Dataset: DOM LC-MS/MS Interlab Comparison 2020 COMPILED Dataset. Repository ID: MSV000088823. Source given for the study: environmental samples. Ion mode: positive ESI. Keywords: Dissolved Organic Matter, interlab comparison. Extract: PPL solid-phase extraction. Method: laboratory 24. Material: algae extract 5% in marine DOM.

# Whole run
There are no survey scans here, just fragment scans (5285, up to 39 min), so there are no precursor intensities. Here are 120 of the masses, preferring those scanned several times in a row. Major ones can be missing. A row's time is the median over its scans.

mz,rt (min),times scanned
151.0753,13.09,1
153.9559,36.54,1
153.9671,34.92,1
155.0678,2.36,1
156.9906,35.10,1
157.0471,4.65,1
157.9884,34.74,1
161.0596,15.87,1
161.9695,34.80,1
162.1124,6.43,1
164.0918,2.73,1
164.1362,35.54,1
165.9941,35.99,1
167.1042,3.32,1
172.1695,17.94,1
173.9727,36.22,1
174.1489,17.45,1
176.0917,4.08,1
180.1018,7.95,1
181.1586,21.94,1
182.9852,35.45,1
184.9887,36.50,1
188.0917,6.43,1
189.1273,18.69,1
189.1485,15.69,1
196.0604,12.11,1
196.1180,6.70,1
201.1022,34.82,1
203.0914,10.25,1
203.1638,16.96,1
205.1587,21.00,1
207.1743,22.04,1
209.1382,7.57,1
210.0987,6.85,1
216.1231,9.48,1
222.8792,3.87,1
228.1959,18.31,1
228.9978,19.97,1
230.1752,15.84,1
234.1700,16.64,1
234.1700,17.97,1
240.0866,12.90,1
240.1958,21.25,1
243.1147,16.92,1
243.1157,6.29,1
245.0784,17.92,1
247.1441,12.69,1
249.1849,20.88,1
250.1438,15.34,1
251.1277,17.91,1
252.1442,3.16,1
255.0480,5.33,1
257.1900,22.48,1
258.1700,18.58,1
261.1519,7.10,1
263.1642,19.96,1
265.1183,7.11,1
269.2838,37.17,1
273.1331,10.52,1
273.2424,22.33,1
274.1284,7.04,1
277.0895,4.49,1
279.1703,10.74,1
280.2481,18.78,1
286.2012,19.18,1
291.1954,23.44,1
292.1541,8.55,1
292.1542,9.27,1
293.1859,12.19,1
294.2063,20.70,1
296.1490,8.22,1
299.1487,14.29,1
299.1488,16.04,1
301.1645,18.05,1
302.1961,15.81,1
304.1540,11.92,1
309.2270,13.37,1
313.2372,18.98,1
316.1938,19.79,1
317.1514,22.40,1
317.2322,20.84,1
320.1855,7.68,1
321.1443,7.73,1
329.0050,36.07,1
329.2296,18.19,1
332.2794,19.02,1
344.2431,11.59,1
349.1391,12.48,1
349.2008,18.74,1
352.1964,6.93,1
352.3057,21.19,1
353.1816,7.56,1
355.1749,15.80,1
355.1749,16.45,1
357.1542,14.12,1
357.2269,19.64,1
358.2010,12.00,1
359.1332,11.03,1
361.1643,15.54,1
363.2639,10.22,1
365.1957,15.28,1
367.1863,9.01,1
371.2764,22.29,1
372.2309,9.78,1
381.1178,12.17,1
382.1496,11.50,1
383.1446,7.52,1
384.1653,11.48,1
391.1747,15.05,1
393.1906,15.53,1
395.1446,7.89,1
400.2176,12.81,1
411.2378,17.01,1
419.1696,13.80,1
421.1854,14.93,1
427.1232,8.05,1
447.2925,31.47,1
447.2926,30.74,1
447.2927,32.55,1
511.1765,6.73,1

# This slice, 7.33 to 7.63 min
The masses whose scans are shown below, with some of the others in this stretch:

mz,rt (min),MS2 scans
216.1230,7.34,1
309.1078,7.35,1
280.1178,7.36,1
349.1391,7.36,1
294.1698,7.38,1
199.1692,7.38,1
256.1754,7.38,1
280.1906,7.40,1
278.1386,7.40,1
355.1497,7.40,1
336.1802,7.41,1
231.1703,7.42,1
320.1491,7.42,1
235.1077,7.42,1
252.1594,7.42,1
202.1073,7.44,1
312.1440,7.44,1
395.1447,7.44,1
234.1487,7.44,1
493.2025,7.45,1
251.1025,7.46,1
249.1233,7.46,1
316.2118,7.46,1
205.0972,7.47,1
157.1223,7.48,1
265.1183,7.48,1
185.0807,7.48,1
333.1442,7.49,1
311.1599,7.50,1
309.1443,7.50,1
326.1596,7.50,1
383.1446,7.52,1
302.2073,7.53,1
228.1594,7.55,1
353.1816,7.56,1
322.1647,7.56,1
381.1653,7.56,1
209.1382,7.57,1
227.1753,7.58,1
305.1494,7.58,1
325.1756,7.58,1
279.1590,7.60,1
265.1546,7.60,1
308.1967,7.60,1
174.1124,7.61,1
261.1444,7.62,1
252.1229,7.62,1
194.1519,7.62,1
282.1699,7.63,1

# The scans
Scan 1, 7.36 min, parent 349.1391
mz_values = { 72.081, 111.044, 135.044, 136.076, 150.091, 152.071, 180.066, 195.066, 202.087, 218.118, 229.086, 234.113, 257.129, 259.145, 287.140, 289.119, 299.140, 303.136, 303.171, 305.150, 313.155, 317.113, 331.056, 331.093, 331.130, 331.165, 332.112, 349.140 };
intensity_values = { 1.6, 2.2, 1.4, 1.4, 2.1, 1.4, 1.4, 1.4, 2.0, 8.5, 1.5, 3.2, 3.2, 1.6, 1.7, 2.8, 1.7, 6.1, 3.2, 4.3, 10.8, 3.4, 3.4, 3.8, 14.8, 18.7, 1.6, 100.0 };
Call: Ion formula C17H21N2O6+; adduct and structure open. Estimated probability 0.99.
Assigned peaks:
  72.081 = C4H10N+
  111.044 = C6H7O2+
  135.044 = C8H7O2+
  136.076 = C8H10NO+
  150.091 = C9H12NO+
  152.071 = C8H10NO2+
  180.066 = C9H10NO3+
  195.066 = C10H11O4+
  202.087 = C12H12NO2+
  218.118 = C13H16NO2+
  229.086 = C14H13O3+
  234.113 = C13H16NO3+
  257.129 = C15H17N2O2+ (loss of C2H4O4)
  259.145 = C15H19N2O2+ (loss of C2H2O4)
  287.140 = C16H19N2O3+ (loss of CH2O3)
  289.119 = C15H17N2O4+ (loss of C2H4O2)
  305.150 = C16H21N2O4+ (loss of CO2)
  317.113 = C16H17N2O5+ (loss of CH4O)
  331.130 = C17H19N2O5+ (loss of H2O)
  349.140 = precursor

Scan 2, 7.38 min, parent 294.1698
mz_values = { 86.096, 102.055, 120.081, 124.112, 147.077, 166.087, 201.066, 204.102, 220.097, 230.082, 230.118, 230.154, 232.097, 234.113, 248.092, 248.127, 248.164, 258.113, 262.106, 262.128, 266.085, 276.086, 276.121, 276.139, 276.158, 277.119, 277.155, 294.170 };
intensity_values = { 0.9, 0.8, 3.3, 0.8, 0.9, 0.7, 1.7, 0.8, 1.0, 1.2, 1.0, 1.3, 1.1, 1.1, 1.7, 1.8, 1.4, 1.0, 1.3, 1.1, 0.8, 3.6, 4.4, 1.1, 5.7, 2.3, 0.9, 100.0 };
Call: Ion formula C16H24NO4+; adduct and structure open.

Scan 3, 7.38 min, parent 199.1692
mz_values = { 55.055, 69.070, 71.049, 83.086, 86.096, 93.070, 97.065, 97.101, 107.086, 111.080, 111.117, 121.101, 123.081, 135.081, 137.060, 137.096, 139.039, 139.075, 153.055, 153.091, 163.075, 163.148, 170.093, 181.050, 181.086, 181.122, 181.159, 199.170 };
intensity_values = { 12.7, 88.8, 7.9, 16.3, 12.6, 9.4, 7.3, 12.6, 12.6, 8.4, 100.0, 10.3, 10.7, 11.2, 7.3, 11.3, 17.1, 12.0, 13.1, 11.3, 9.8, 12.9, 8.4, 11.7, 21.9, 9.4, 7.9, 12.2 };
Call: Mass differences fit 2 H2O to 163.148. Small ions: 111.117 C8H15+, 111.080 C7H11O+, 97.101 C7H13+, 97.065 C6H9O+, 83.086 C6H11+, 71.049 C4H7O+, 69.070 C5H9+, 55.055 C4H7+. No confident formula. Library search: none.

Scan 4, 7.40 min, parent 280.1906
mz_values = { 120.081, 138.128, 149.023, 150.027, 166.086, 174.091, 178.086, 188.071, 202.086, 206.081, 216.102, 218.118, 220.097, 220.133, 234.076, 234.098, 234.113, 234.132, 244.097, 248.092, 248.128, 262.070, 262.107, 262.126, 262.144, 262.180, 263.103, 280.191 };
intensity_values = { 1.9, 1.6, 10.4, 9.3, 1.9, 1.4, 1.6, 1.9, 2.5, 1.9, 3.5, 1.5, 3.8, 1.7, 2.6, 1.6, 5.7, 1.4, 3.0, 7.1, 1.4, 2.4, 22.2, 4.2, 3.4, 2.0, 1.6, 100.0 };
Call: Tentative composition C16H26NO3+. This spectrum alone may not be enough to confirm it.

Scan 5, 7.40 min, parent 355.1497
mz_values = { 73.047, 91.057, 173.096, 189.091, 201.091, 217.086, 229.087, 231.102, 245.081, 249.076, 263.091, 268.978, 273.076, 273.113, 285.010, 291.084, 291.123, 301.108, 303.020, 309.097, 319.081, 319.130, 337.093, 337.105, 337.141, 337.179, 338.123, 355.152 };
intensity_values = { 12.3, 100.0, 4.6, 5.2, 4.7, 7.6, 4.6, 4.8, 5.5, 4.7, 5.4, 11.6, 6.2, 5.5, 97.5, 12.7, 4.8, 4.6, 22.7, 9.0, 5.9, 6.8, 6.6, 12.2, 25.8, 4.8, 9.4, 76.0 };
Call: Tentative composition C16H23N2O7+. Another ion of the same compound would help confirm this.

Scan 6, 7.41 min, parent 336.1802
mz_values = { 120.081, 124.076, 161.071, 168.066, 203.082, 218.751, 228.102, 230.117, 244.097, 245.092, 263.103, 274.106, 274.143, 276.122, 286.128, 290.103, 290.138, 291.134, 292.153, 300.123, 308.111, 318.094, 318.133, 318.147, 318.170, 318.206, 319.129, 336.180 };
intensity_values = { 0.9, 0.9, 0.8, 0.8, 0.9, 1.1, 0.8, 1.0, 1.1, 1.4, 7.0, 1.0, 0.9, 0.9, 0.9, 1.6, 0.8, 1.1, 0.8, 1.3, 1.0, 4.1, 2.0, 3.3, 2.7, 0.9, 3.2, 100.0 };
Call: Tentative composition C18H26NO5+. This spectrum alone may not be enough to confirm it.

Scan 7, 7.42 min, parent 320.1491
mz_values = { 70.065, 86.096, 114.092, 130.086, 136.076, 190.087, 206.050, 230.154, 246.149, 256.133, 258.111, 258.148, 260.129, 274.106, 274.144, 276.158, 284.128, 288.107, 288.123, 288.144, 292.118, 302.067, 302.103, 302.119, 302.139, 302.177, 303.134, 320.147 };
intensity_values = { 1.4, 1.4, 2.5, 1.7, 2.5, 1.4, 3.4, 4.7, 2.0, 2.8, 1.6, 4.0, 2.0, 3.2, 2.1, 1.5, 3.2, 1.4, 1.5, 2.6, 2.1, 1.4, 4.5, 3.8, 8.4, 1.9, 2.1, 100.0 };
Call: Mass differences fit H2O to 302.139, 2 H2O to 284.128, CH2O2 to 274.144, CH2O2 + H2O to 256.133. Small ions: 136.076 C8H10NO+, 130.086 C6H12NO2+, 114.092 C6H12NO+, 86.096 C5H12N+, 70.065 C4H8N+. Commonly read as 136.076 (tyrosine immonium), 86.096 (leucine or isoleucine immonium), 70.065 (proline immonium), though other structures fit. No confident formula. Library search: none.

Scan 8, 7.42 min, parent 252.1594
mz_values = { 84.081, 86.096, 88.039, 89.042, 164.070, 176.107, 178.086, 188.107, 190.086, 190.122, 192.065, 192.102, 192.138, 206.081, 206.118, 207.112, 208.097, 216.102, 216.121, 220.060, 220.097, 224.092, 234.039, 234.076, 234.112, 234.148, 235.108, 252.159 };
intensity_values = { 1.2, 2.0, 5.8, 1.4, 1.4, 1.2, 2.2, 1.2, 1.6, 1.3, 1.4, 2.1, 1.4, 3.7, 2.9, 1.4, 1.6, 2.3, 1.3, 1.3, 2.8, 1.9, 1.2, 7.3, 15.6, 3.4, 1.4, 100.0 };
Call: Tentative composition C14H22NO3+.

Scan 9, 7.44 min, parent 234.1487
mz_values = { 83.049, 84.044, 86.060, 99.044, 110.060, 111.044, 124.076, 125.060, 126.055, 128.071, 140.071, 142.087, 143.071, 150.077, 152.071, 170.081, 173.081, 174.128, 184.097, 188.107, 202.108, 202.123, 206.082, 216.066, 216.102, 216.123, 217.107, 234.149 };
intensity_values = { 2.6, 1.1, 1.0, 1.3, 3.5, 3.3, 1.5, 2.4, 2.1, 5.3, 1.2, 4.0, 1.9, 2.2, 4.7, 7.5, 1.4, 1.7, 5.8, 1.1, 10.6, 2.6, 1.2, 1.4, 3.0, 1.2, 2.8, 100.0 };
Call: Ion formula C14H20NO2+; adduct and structure open.

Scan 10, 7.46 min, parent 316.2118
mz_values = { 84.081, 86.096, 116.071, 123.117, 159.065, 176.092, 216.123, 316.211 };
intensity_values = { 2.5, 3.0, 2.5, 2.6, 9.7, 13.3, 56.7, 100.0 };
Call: [M+H]+ of C16H29NO5; best candidate, uncertain: COC(=O)CCC(=O)OCCN1C(C)(C)CC(O)CC1(C)C. Estimated probability 0.63.
Assigned peaks:
  84.081 = C5H10N+
  86.096 = C5H12N+
  116.071 = C5H10NO2+
  123.117 = C9H15+
  159.065 = C7H11O4+
  176.092 = C7H14NO4+
  216.123 = C10H18NO4+
  316.211 = precursor
Ranked candidates for C16H29NO5 [M+H]+:
  COC(=O)CCC(=O)OCCN1C(C)(C)CC(O)CC1(C)C (0.63)
  C=C(CC(=O)OC)OOCCN1C(C)(C)CC(O)CC1(C)C (0.06)
  COC(=O)CCC(=O)OCCN1C(C)(C)CCC(O)C1(C)C (0.03)
  something else (0.28)

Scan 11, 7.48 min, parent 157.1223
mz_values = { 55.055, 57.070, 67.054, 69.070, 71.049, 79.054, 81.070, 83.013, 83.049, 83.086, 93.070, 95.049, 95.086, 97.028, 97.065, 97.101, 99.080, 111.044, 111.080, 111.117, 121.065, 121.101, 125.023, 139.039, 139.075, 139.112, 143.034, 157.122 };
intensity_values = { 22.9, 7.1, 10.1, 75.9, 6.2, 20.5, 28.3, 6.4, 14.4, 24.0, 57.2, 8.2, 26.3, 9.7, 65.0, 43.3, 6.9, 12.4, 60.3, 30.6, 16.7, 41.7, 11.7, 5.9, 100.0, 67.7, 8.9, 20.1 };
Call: Likely formula C9H16O2 ([M+H]+, ion C9H17O2+). Estimated probability 0.96.
Assigned peaks:
  55.055 = C4H7+
  57.070 = C4H9+
  67.054 = C5H7+ (loss of C4H10O2)
  69.070 = C5H9+ (loss of C4H8O2)
  71.049 = C4H7O+ (loss of C5H10O)
  79.054 = C6H7+
  81.070 = C6H9+ (loss of C3H8O2)
  83.049 = C5H7O+ (loss of C4H10O)
  83.086 = C6H11+ (loss of C3H6O2)
  93.070 = C7H9+
  95.049 = C6H7O+
  95.086 = C7H11+ (loss of C2H6O2)
  97.065 = C6H9O+ (loss of C3H8O)
  97.101 = C7H13+ (loss of C2H4O2)
  99.080 = C6H11O+ (loss of C3H6O)
  111.080 = C7H11O+ (loss of C2H6O)
  111.117 = C8H15+ (loss of CH2O2)
  121.101 = C9H13+ (loss of 2 H2O)
  139.112 = C9H15O+ (loss of H2O)
  157.122 = precursor

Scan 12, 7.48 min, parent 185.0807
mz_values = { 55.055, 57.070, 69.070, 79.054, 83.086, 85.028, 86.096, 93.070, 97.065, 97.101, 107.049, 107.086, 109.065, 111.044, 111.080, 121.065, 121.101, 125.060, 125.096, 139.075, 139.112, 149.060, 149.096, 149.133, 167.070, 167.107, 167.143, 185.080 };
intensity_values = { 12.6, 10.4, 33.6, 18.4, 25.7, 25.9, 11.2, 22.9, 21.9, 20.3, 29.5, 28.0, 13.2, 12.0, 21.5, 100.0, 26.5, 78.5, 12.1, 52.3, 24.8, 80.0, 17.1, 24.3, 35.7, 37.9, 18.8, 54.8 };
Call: Mass differences fit 2 H2O to 149.060, CH2O2 to 139.075, C2H4O2 to 125.060, CH2O2 + H2O to 121.065. Small ions: 167.070 C9H11O3+, 139.075 C8H11O2+, 125.096 C8H13O+, 125.060 C7H9O2+, 121.065 C8H9O+, 111.080 C7H11O+, 111.044 C6H7O2+, 109.065 C7H9O+, 107.086 C8H11+, 107.049 C7H7O+, 97.101 C7H13+, 97.065 C6H9O+, 93.070 C7H9+, 85.028 C4H5O2+, 83.086 C6H11+, 79.054 C6H7+, 69.070 C5H9+, 57.070 C4H9+, 55.055 C4H7+. No confident formula. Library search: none.

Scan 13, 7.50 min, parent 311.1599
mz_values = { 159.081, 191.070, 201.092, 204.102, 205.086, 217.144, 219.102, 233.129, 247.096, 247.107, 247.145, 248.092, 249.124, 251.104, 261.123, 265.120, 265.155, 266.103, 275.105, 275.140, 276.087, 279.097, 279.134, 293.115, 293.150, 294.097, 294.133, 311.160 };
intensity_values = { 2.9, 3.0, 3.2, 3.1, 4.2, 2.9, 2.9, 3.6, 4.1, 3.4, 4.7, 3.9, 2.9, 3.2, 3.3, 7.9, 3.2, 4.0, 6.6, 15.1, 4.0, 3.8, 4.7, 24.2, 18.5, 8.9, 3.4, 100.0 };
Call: Tentative composition C15H23N2O5+. Another ion of the same compound would help confirm this. Estimated probability 0.77.
Assigned peaks:
  159.081 = C11H11O+
  191.070 = C11H11O3+
  201.092 = C13H13O2+
  204.102 = C12H14NO2+
  205.086 = C12H13O3+
  217.144 = C11H21O4+ (loss of C4H2N2O)
  219.102 = C13H15O3+ (loss of C2H8N2O2)
  233.129 = C13H17N2O2+ (loss of C2H6O3)
  247.096 = C14H15O4+
  247.107 = C13H15N2O3+
  247.145 = C14H19N2O2+ (loss of CH2O2 + H2O)
  248.092 = C13H14NO4+
  249.124 = C13H17N2O3+ (loss of C2H6O2)
  251.104 = C12H15N2O4+ (loss of C3H8O)
  261.123 = C14H17N2O3+
  265.155 = C14H21N2O3+ (loss of CH2O2)
  266.103 = C13H16NO5+ (loss of C2H7N)
  275.140 = C15H19N2O3+ (loss of 2 H2O)
  279.134 = C14H19N2O4+ (loss of CH4O)
  293.150 = C15H21N2O4+ (loss of H2O)
  294.133 = C15H20NO5+ (loss of NH3)
  311.160 = precursor

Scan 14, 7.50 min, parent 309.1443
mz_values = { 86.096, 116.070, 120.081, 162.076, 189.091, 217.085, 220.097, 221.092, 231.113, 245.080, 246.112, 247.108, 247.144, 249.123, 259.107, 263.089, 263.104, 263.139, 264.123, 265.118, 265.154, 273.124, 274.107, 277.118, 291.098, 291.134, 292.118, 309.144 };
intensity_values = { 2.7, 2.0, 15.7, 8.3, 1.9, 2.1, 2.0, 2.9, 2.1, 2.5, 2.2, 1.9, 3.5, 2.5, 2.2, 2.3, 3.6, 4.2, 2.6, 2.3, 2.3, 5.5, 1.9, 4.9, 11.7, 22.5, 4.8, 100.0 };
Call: Likely formula C15H20N2O5 ([M+H]+, ion C15H21N2O5+). Estimated probability 0.86. Likely class: Carboxylic acids and derivatives. This scan alone may not settle the call.
Assigned peaks:
  86.096 = C5H12N+
  116.070 = C5H10NO2+
  120.081 = C8H10N+
  162.076 = C6H12NO4+
  189.091 = C12H13O2+
  217.085 = C13H13O3+ (loss of C2H8N2O2)
  220.097 = C12H14NO3+ (loss of C3H7NO2)
  221.092 = C11H13N2O3+ (loss of C4H8O2)
  231.113 = C13H15N2O2+ (loss of C2H6O3)
  245.080 = C14H13O4+
  246.112 = C14H16NO3+ (loss of CH5NO2)
  247.108 = C13H15N2O3+ (loss of C2H6O2)
  247.144 = C14H19N2O2+ (loss of CH2O3)
  249.123 = C13H17N2O3+ (loss of C2H4O2)
  259.107 = C14H15N2O3+
  263.139 = C14H19N2O3+ (loss of CH2O2)
  264.123 = C14H18NO4+ (loss of CH3NO)
  265.118 = C13H17N2O4+ (loss of C2H4O)
  265.154 = C14H21N2O3+ (loss of CO2)
  273.124 = C15H17N2O3+ (loss of 2 H2O)
  277.118 = C14H17N2O4+ (loss of CH4O)
  291.134 = C15H19N2O4+ (loss of H2O)
  292.118 = C15H18NO5+ (loss of NH3)
  309.144 = precursor

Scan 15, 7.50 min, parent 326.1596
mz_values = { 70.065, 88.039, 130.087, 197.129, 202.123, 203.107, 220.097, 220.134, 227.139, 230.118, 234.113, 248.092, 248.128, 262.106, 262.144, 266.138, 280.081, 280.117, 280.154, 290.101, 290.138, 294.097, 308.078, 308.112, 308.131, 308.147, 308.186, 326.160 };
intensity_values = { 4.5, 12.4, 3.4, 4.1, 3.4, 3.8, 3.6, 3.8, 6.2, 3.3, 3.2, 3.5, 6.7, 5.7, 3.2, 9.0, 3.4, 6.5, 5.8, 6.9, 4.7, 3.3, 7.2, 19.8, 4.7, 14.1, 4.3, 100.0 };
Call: Likely formula C16H23NO6 ([M+H]+, ion C16H24NO6+). Estimated probability 0.85.
Assigned peaks:
  70.065 = C4H8N+
  88.039 = C3H6NO2+
  130.087 = C6H12NO2+
  202.123 = C13H16NO+
  203.107 = C13H15O2+
  220.097 = C12H14NO3+
  220.134 = C13H18NO2+
  230.118 = C14H16NO2+
  234.113 = C13H16NO3+ (loss of C3H8O3)
  248.092 = C13H14NO4+
  248.128 = C14H18NO3+ (loss of C2H6O3)
  262.144 = C15H20NO3+ (loss of CH2O2 + H2O)
  266.138 = C14H20NO4+ (loss of C2H4O2)
  280.117 = C14H18NO5+ (loss of C2H6O)
  280.154 = C15H22NO4+ (loss of CH2O2)
  290.138 = C16H20NO4+ (loss of 2 H2O)
  326.160 = precursor

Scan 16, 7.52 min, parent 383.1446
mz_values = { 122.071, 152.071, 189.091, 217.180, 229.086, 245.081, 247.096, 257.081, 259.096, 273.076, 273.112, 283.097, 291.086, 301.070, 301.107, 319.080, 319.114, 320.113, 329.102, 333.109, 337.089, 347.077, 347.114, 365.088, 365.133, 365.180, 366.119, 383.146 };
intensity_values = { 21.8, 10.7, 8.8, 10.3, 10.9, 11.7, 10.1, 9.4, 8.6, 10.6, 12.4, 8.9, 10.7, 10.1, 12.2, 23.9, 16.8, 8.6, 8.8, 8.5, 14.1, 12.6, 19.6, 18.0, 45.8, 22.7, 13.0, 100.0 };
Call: Tentative composition C17H23N2O8+. This scan alone may not settle the call. Estimated probability 0.77.
Assigned peaks:
  152.071 = C8H10NO2+
  189.091 = C12H13O2+
  229.086 = C14H13O3+
  245.081 = C14H13O4+
  247.096 = C14H15O4+
  257.081 = C15H13O4+
  259.096 = C15H15O4+
  273.076 = C15H13O5+
  273.112 = C16H17O4+
  291.086 = C15H15O6+ (loss of C2H8N2O2)
  301.070 = C16H13O6+
  319.114 = C12H19N2O8+ (loss of C5H4)
  320.113 = C16H18NO6+ (loss of CH5NO2)
  333.109 = C16H17N2O6+
  366.119 = C17H20NO8+ (loss of NH3)
  383.146 = precursor

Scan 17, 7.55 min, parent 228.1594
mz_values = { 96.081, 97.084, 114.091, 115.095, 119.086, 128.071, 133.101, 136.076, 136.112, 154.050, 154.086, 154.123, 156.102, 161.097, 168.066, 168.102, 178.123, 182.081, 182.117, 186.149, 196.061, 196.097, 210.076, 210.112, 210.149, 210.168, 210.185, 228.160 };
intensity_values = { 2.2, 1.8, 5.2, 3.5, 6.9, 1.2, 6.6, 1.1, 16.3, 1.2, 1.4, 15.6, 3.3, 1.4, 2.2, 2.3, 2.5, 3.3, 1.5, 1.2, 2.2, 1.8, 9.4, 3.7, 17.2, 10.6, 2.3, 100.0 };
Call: Likely formula C12H21NO3 ([M+H]+, ion C12H22NO3+). Estimated probability 0.85.
Assigned peaks:
  96.081 = C6H10N+
  114.091 = C6H12NO+
  119.086 = C9H11+
  128.071 = C6H10NO2+
  133.101 = C10H13+
  136.112 = C9H14N+ (loss of C3H8O3)
  154.086 = C8H12NO2+ (loss of C4H10O)
  154.123 = C9H16NO+ (loss of C3H6O2)
  156.102 = C8H14NO2+ (loss of C4H8O)
  161.097 = C11H13O+
  168.102 = C9H14NO2+ (loss of C3H8O)
  178.123 = C11H16NO+
  182.117 = C10H16NO2+ (loss of C2H6O)
  186.149 = C10H20NO2+ (loss of C2H2O)
  210.149 = C12H20NO2+ (loss of H2O)
  228.160 = precursor

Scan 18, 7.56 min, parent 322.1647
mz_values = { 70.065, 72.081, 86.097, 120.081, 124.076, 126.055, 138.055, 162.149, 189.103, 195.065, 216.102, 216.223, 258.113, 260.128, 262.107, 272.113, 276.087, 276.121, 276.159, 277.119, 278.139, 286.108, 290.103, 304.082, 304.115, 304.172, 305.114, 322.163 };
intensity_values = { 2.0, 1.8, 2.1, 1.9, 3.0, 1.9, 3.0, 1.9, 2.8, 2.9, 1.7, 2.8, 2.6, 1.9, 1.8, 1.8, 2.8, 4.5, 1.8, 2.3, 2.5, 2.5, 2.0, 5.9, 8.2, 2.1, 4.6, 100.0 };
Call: Mass differences fit CH2O2 to 276.159. Small ions: 138.055 C7H8NO2+, 126.055 C6H8NO2+, 124.076 C7H10NO+, 120.081 C8H10N+, 86.097 C5H12N+, 72.081 C4H10N+, 70.065 C4H8N+. Commonly read as 120.081 (phenylalanine immonium), 86.097 (leucine or isoleucine immonium), 70.065 (proline immonium), though other structures fit. No confident formula. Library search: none.

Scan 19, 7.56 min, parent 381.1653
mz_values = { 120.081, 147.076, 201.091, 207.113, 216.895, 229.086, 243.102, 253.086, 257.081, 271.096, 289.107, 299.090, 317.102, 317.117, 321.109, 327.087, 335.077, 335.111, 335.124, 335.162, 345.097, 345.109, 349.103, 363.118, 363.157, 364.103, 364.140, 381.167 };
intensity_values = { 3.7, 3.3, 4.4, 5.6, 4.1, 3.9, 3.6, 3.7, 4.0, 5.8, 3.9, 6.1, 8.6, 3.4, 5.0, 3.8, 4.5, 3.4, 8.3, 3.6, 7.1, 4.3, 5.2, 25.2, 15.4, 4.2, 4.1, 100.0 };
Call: Tentative composition C18H25N2O7+. Another ion of the same compound would help confirm this.

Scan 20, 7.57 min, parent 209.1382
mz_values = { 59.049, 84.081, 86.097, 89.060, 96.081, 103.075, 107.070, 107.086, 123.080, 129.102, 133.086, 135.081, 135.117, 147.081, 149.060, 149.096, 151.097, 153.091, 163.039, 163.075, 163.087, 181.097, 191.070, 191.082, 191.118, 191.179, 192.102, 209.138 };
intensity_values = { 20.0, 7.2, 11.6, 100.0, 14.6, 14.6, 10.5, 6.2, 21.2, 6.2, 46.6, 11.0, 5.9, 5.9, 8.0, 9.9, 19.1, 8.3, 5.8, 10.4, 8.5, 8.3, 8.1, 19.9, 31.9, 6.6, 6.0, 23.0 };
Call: Small ions: 151.097 C6H15O4+, 133.086 C6H13O3+, 129.102 C6H13N2O+, 107.070 C4H11O3+, 103.075 C5H11O2+, 96.081 C6H10N+, 89.060 C4H9O2+, 86.097 C5H12N+, 84.081 C5H10N+, 59.049 C3H7O+. Commonly read as 133.086 (polyethylene glycol unit), 89.060 (polyethylene glycol unit), though other structures fit. No confident formula. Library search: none.

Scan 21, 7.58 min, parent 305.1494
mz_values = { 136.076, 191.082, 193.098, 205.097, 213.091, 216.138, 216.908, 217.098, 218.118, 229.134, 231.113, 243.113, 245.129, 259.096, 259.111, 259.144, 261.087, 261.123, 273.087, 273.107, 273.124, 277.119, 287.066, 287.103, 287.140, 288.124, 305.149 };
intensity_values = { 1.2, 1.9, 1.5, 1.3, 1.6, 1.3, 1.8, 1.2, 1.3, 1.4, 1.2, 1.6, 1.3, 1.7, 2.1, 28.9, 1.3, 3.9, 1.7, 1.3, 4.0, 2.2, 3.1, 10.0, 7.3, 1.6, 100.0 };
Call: Likely formula C16H20N2O4 ([M+H]+, ion C16H21N2O4+). Estimated probability 0.71.
Assigned peaks:
  136.076 = C8H10NO+
  191.082 = C10H11N2O2+
  193.098 = C10H13N2O2+
  205.097 = C11H13N2O2+
  213.091 = C14H13O2+ (loss of C2H8N2O2)
  216.138 = C14H18NO+ (loss of C2H3NO3)
  217.098 = C12H13N2O2+ (loss of C4H8O2)
  218.118 = C13H16NO2+ (loss of C3H5NO2)
  229.134 = C14H17N2O+ (loss of C2H4O3)
  231.113 = C13H15N2O2+ (loss of C3H6O2)
  243.113 = C14H15N2O2+ (loss of C2H6O2)
  245.129 = C14H17N2O2+ (loss of C2H4O2)
  259.096 = C15H15O4+ (loss of CH6N2)
  259.144 = C15H19N2O2+ (loss of CH2O2)
  261.087 = C13H13N2O4+ (loss of C3H8)
  261.123 = C14H17N2O3+ (loss of C2H4O)
  273.124 = C15H17N2O3+ (loss of CH4O)
  277.119 = C14H17N2O4+ (loss of C2H4)
  287.140 = C16H19N2O3+ (loss of H2O)
  288.124 = C16H18NO4+ (loss of NH3)
  305.149 = precursor

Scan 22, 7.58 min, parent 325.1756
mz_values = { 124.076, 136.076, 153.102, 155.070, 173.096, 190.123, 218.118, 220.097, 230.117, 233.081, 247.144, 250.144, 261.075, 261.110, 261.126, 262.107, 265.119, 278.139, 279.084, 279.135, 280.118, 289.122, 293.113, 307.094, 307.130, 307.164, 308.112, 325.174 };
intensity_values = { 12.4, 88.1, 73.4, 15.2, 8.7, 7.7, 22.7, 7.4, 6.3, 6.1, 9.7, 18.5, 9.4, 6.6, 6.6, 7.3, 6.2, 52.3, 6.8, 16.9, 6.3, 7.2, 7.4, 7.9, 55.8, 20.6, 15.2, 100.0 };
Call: Mass differences fit C2H5NO2 to 250.144. Small ions: 155.070 C8H11O3+, 153.102 C8H13N2O+, 136.076 C8H10NO+, 124.076 C7H10NO+. Commonly read as 136.076 (tyrosine immonium), though other structures fit. No confident formula. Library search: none.

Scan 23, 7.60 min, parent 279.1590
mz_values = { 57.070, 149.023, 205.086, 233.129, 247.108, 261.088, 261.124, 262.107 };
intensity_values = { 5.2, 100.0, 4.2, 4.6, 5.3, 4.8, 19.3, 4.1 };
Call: Tentatively Dibutyl phthalate, CCCCOC(=O)c1ccccc1C(=O)OCCCC or a related isomer (C16H22O4, [M+H]+). Estimated probability 0.52. Likely class: Benzene and substituted derivatives.
Assigned peaks:
  57.070 = C4H9+
  149.023 = C8H5O3+
  205.086 = C12H13O3+ (loss of C4H10O)
Ranked candidates for C16H22O4 [M+H]+:
  Dibutyl phthalate, CCCCOC(=O)c1ccccc1C(=O)OCCCC (0.17)
  Octyl hydrogen phthalate, CCCCCCCCOC(=O)c1ccccc1C(=O)O (0.08)
  Butyl isobutyl phthalate, CCCCOC(=O)c1ccccc1C(=O)OCC(C)C (0.05)
  Diisobutyl phthalate, CC(C)COC(=O)c1ccccc1C(=O)OCC(C)C (0.04)
  something else (0.66)

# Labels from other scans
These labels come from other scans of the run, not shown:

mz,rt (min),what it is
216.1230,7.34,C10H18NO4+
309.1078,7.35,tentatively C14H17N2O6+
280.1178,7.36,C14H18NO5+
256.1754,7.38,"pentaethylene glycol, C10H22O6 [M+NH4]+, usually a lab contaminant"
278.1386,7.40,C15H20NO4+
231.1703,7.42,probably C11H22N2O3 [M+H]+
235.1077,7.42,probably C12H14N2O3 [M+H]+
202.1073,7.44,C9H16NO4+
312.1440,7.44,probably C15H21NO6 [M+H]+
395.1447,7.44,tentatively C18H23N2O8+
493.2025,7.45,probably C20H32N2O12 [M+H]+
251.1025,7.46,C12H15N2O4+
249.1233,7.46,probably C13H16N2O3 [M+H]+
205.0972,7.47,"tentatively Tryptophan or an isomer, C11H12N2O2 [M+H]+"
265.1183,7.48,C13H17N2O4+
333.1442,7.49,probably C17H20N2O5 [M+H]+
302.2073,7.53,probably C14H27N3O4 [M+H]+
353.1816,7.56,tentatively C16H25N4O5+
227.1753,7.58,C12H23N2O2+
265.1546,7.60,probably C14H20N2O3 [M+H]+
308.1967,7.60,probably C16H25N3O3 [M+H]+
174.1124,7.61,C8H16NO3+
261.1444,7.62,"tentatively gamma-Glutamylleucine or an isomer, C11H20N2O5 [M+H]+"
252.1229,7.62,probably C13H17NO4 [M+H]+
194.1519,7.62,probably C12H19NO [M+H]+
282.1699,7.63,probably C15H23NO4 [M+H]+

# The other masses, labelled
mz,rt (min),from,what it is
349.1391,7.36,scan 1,C17H21N2O6+
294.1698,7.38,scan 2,probably C16H24NO4+
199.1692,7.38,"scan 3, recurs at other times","unknown (perhaps background, or a peak's tail)"
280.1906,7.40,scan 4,tentatively C16H26NO3+
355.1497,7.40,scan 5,tentatively C16H23N2O7+
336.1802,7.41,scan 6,tentatively C18H26NO5+
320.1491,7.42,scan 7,unknown
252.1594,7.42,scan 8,tentatively C14H22NO3+
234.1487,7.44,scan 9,probably C14H20NO2+
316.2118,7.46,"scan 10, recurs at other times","tentatively COC(=O)CCC(=O)OCCN1C(C)(C)CC(O)CC1(C)C, C16H29NO5 [M+H]+, usually a lab contaminant (perhaps background, or a peak's tail)"
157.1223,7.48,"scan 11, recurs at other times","probably C9H16O2 [M+H]+ (perhaps background, or a peak's tail)"
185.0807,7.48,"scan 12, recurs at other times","unknown (perhaps background, or a peak's tail)"
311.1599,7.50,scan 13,tentatively C15H23N2O5+
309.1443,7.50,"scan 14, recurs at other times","probably C15H20N2O5 [M+H]+ (perhaps background, or a peak's tail)"
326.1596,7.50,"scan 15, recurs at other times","probably C16H23NO6 [M+H]+ (perhaps background, or a peak's tail)"
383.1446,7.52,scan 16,tentatively C17H23N2O8+
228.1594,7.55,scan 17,probably C12H21NO3 [M+H]+
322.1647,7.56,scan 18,unknown
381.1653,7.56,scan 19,tentatively C18H25N2O7+
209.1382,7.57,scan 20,unknown
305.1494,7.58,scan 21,probably C16H20N2O4 [M+H]+
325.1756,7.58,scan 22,unknown
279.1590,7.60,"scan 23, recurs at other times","tentatively Dibutyl phthalate or an isomer, C16H22O4 [M+H]+, usually a lab contaminant (perhaps background, or a peak's tail)"